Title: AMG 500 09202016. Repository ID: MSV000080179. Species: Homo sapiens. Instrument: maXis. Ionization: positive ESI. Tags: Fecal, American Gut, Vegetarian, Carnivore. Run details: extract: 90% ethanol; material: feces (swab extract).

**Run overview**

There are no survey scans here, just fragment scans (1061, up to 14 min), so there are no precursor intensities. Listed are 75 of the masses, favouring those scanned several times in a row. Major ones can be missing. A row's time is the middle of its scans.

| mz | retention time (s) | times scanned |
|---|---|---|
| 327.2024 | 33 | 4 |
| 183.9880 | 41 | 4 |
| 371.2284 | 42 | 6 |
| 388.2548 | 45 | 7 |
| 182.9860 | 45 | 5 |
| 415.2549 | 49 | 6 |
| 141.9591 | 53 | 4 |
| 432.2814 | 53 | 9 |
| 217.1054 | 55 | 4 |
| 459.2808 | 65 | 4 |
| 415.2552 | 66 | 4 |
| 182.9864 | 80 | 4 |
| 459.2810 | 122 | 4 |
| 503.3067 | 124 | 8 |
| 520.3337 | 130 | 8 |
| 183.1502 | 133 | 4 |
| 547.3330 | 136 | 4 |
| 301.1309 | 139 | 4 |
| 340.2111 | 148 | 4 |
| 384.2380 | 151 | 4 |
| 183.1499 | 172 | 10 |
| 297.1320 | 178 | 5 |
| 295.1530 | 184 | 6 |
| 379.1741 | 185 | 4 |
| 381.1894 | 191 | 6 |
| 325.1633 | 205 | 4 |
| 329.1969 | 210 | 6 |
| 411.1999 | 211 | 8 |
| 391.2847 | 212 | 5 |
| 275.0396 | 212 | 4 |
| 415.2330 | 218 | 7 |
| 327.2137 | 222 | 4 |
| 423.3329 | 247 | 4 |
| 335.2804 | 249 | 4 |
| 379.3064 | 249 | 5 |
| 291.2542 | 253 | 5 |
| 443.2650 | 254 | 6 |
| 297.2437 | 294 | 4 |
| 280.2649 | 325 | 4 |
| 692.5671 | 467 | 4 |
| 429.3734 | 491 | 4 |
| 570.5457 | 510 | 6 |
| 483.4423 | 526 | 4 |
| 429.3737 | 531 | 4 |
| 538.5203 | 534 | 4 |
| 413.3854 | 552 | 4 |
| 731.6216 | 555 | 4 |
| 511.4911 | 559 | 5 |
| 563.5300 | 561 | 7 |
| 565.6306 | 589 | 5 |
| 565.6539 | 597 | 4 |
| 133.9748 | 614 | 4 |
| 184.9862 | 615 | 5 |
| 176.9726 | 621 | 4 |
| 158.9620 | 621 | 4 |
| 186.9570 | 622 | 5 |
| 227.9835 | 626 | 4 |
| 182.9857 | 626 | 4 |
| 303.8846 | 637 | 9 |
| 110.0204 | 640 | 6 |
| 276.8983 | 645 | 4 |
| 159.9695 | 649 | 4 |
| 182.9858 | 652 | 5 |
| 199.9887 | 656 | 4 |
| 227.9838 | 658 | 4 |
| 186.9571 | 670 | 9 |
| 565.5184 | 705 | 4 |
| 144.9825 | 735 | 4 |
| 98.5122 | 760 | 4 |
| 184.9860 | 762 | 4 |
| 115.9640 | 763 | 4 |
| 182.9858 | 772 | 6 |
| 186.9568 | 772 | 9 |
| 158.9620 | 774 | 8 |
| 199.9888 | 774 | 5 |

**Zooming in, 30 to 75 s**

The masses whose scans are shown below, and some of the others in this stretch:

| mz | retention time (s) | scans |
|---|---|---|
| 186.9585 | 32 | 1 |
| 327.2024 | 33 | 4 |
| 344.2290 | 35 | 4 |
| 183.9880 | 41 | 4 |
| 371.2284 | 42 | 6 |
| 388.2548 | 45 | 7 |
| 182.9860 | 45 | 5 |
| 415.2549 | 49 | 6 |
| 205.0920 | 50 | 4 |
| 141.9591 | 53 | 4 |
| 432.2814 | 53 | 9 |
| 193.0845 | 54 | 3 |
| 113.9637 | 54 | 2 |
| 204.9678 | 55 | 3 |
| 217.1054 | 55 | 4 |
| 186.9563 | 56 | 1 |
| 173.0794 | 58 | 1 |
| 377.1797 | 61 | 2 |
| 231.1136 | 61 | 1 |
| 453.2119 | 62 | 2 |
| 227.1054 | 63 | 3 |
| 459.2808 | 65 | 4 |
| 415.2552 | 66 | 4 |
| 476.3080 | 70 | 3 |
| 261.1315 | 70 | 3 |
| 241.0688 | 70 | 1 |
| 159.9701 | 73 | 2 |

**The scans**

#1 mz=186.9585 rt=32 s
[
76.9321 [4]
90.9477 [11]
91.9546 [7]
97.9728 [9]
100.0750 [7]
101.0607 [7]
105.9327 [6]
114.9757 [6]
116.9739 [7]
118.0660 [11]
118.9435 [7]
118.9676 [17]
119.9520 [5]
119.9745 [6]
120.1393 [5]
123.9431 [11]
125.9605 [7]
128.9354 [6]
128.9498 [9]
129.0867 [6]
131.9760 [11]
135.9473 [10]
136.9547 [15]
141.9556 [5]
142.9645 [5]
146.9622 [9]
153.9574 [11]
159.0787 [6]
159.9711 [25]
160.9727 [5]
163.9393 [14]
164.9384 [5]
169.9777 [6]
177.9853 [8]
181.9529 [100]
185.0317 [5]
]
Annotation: Not annotated.

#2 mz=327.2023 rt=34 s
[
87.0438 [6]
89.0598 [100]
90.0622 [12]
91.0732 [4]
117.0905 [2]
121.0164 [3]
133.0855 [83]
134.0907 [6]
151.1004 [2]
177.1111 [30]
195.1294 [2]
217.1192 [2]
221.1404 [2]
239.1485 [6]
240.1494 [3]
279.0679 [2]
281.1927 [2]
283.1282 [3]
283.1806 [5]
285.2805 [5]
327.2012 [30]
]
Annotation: Best structure, with high confidence: heptaethylene glycol, OCCOCCOCCOCCOCCOCCOCCO (C14H30O8, [M+H]+). This scan alone may not settle the call. Confidence 0.93.
Candidates for C14H30O8 [M+H]+, with the chance of each:
heptaethylene glycol, OCCOCCOCCOCCOCCOCCOCCO: 93%
not listed: 7%
Peaks:
327.2012 = C14H31O8+ precursor
239.1485 = C10H23O6+
133.0855 = C6H13O3+
89.0598 = C4H9O2+
87.0438 = C4H7O2+

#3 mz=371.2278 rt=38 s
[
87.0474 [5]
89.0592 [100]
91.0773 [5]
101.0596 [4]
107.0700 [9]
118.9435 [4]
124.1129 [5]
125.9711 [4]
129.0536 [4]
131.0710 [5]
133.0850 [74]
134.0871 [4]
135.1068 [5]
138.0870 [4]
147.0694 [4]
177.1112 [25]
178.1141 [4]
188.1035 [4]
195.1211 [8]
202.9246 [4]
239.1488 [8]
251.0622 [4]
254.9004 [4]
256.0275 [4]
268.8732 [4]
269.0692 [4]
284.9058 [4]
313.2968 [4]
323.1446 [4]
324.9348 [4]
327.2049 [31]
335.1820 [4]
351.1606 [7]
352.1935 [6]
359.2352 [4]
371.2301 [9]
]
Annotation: Tentative composition C16H35O9+. This scan alone may not settle the call. Confidence 0.87.
Peaks:
371.2301 = C16H35O9+ precursor
239.1488 = C10H23O6+
177.1112 = C8H17O4+
131.0710 = C6H11O3+
107.0700 = C4H11O3+
89.0592 = C4H9O2+

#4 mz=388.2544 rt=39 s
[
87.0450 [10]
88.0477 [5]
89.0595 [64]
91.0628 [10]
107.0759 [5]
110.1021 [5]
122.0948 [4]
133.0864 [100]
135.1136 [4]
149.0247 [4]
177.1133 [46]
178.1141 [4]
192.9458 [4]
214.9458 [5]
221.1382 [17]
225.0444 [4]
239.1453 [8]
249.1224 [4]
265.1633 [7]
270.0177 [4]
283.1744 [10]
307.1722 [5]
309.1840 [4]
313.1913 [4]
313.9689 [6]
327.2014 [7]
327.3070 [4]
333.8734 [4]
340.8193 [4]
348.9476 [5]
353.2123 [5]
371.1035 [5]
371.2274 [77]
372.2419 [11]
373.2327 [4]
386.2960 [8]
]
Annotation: Likely Octaethylene glycol, OCCOCCOCCOCCOCCOCCOCCOCCO (C16H34O9, [M+NH4]+). Confidence 0.87. Class: Organooxygen compounds.
Candidates for C16H34O9 [M+NH4]+, with the chance of each:
Octaethylene glycol, OCCOCCOCCOCCOCCOCCOCCOCCO: 87%
not listed: 13%
Peaks:
371.2274 = C16H35O9+
327.2014 = C14H31O8+
283.1744 = C12H27O7+
177.1133 = C8H17O4+
133.0864 = C6H13O3+
89.0595 = C4H9O2+
87.0450 = C4H7O2+

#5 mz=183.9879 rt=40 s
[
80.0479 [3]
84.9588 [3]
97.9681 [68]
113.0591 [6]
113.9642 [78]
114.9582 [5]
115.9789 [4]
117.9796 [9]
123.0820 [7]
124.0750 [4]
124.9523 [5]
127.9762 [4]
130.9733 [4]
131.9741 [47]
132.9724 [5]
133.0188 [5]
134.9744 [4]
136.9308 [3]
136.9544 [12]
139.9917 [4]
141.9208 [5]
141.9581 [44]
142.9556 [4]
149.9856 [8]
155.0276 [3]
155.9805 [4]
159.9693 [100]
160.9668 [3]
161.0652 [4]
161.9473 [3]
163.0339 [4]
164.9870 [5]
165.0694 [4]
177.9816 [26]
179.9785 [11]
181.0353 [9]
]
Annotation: Reads as inorganic or metal-containing ion. Confidence 0.80.

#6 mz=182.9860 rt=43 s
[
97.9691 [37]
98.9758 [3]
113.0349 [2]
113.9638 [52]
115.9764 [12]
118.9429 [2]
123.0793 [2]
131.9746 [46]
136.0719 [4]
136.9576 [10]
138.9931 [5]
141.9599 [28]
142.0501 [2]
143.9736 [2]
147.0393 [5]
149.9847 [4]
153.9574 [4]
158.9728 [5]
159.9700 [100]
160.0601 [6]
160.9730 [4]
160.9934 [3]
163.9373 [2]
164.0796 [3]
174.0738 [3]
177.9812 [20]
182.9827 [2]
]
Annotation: Reads as inorganic or metal-containing ion. Confidence 0.80.

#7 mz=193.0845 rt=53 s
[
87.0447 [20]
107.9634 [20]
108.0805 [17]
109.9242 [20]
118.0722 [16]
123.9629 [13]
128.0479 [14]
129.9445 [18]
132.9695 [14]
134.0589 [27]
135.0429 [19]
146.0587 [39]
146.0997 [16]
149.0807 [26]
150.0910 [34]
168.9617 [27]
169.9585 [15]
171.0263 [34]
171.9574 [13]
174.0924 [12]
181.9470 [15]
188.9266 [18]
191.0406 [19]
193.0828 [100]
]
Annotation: Tentative composition C11H13O3+. The call may need more than this one scan.

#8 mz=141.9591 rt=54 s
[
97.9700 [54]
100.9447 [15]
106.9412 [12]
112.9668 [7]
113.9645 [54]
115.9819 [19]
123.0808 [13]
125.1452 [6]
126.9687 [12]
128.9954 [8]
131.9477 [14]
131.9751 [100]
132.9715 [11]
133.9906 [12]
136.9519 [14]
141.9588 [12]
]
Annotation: Reads as inorganic or metal-containing ion. Confidence 0.80.

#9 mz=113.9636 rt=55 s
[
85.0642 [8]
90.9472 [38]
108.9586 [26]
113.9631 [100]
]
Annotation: Probably not a sample metabolite as such: iron adduct ion, FeC2H4NO+. This scan alone may not settle the call. Confidence 0.94.

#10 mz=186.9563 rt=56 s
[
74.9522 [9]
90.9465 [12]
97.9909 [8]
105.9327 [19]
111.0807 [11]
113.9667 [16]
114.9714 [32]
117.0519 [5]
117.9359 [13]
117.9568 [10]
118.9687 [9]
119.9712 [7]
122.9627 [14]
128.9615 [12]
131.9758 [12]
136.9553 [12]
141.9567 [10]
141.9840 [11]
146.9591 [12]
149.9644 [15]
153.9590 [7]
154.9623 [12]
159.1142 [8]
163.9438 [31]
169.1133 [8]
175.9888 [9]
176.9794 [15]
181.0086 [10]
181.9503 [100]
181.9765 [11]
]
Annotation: Reads as inorganic or metal-containing ion. This scan alone may not settle the call. Confidence 0.78.

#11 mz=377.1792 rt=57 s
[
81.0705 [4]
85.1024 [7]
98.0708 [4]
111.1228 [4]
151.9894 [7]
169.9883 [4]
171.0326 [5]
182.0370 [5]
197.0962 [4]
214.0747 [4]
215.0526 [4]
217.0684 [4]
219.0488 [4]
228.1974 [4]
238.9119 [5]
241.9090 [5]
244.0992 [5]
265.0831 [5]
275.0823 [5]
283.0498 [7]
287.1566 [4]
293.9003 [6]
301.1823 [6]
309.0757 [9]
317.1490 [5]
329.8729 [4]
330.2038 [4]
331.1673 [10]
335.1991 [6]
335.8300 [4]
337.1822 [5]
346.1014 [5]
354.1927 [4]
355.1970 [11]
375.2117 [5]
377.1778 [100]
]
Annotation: Small ions: 98.0708 C4H8N3+, 85.1024 C6H13+, 81.0705 C6H9+.

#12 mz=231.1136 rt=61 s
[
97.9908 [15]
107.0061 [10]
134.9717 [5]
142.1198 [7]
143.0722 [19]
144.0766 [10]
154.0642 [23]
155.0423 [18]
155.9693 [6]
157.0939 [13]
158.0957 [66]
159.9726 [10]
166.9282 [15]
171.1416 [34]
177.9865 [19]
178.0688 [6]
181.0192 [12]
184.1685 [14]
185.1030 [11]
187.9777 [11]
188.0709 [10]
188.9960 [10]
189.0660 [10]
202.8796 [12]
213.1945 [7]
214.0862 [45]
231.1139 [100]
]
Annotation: Likely formula C13H14N2O2 ([M+H]+, ion C13H15N2O2+).

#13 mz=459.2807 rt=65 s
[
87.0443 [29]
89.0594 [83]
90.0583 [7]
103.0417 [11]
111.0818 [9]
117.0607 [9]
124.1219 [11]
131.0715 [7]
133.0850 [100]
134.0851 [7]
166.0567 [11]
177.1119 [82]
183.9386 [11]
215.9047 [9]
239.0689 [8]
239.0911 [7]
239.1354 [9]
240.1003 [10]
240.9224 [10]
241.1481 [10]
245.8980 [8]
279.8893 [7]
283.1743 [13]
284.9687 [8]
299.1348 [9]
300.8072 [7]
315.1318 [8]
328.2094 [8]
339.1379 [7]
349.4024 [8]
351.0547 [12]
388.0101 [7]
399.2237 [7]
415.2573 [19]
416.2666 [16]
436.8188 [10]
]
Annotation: Ion formula C20H43O11+; adduct and structure open. Confidence 1.00.
Peaks:
399.2237 = C17H35O10+
299.1348 = C11H23O9+
283.1743 = C12H27O7+
240.1003 = C12H16O5+•
239.0911 = C12H15O5+
177.1119 = C8H17O4+
131.0715 = C6H11O3+
89.0594 = C4H9O2+
87.0443 = C4H7O2+

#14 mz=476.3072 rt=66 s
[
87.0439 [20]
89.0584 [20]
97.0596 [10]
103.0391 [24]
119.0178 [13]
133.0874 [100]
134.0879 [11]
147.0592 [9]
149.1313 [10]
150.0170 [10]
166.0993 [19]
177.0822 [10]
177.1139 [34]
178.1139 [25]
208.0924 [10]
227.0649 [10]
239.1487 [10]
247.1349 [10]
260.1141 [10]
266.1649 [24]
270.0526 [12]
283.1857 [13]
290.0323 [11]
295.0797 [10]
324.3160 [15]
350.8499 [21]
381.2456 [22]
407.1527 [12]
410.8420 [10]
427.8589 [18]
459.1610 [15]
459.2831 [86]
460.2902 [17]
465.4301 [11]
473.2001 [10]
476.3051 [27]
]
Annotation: Tentative composition C20H46NO11+.

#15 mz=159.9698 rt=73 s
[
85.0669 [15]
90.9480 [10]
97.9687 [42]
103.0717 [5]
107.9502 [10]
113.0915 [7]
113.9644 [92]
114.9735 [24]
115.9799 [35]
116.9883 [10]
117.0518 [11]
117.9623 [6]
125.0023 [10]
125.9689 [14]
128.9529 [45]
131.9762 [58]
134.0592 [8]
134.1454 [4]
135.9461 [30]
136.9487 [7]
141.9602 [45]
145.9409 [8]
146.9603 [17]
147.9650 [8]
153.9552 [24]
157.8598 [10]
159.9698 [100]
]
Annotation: Reads as inorganic or metal-containing ion. Confidence 0.80.

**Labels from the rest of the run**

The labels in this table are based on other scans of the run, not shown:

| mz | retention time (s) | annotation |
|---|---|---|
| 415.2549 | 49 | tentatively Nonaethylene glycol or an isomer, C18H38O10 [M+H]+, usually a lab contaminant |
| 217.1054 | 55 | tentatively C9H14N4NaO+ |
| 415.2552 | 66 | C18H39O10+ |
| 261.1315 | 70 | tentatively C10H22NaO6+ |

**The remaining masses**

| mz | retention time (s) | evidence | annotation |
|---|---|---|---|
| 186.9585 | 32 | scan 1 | not assigned |
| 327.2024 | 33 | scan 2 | likely heptaethylene glycol, C14H30O8 [M+H]+, usually a lab contaminant |
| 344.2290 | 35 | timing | probably [M+NH4]+ of the molecule that gives 327.2024 (likely heptaethylene glycol), usually a lab contaminant |
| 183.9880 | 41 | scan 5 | probably an inorganic or metal-containing ion |
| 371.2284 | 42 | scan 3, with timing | probably [M+H]+ of the molecule that gives 388.2548 (likely Octaethylene glycol), usually a lab contaminant |
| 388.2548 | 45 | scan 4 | likely Octaethylene glycol, C16H34O9 [M+NH4]+, usually a lab contaminant |
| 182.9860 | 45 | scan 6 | probably an inorganic or metal-containing ion |
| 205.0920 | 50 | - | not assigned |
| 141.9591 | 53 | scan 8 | probably an inorganic or metal-containing ion |
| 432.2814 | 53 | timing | probably [M+NH4]+ of the molecule that gives 415.2549 (tentatively Nonaethylene glycol or an isomer), usually a lab contaminant |
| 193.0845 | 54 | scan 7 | tentatively C11H13O3+ |
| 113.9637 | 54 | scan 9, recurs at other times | probably an iron adduct ion (perhaps background, or a peak's tail) |
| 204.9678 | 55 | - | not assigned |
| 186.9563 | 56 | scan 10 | probably an inorganic or metal-containing ion |
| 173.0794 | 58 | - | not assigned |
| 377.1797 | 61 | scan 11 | not assigned |
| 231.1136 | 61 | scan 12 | probably C13H14N2O2 [M+H]+ |
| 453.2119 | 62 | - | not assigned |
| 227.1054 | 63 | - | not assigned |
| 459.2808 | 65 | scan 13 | C20H43O11+ |
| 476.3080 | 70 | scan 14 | tentatively C20H46NO11+ |
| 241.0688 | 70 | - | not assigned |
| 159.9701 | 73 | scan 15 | probably an inorganic or metal-containing ion |

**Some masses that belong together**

- At 33 s, 2 masses probably come from one molecule, likely heptaethylene glycol (C14H30O8), usually a lab contaminant: 327.2024 [M+H]+ and 344.2290 [M+NH4]+.
- At 45 s, 2 masses probably come from one molecule, likely Octaethylene glycol (C16H34O9), usually a lab contaminant: 388.2548 [M+NH4]+ and 371.2284 [M+H]+.
- At 49 s, 2 masses probably come from one molecule, tentatively Nonaethylene glycol or an isomer (C18H38O10), usually a lab contaminant: 415.2549 [M+H]+ and 432.2814 [M+NH4]+.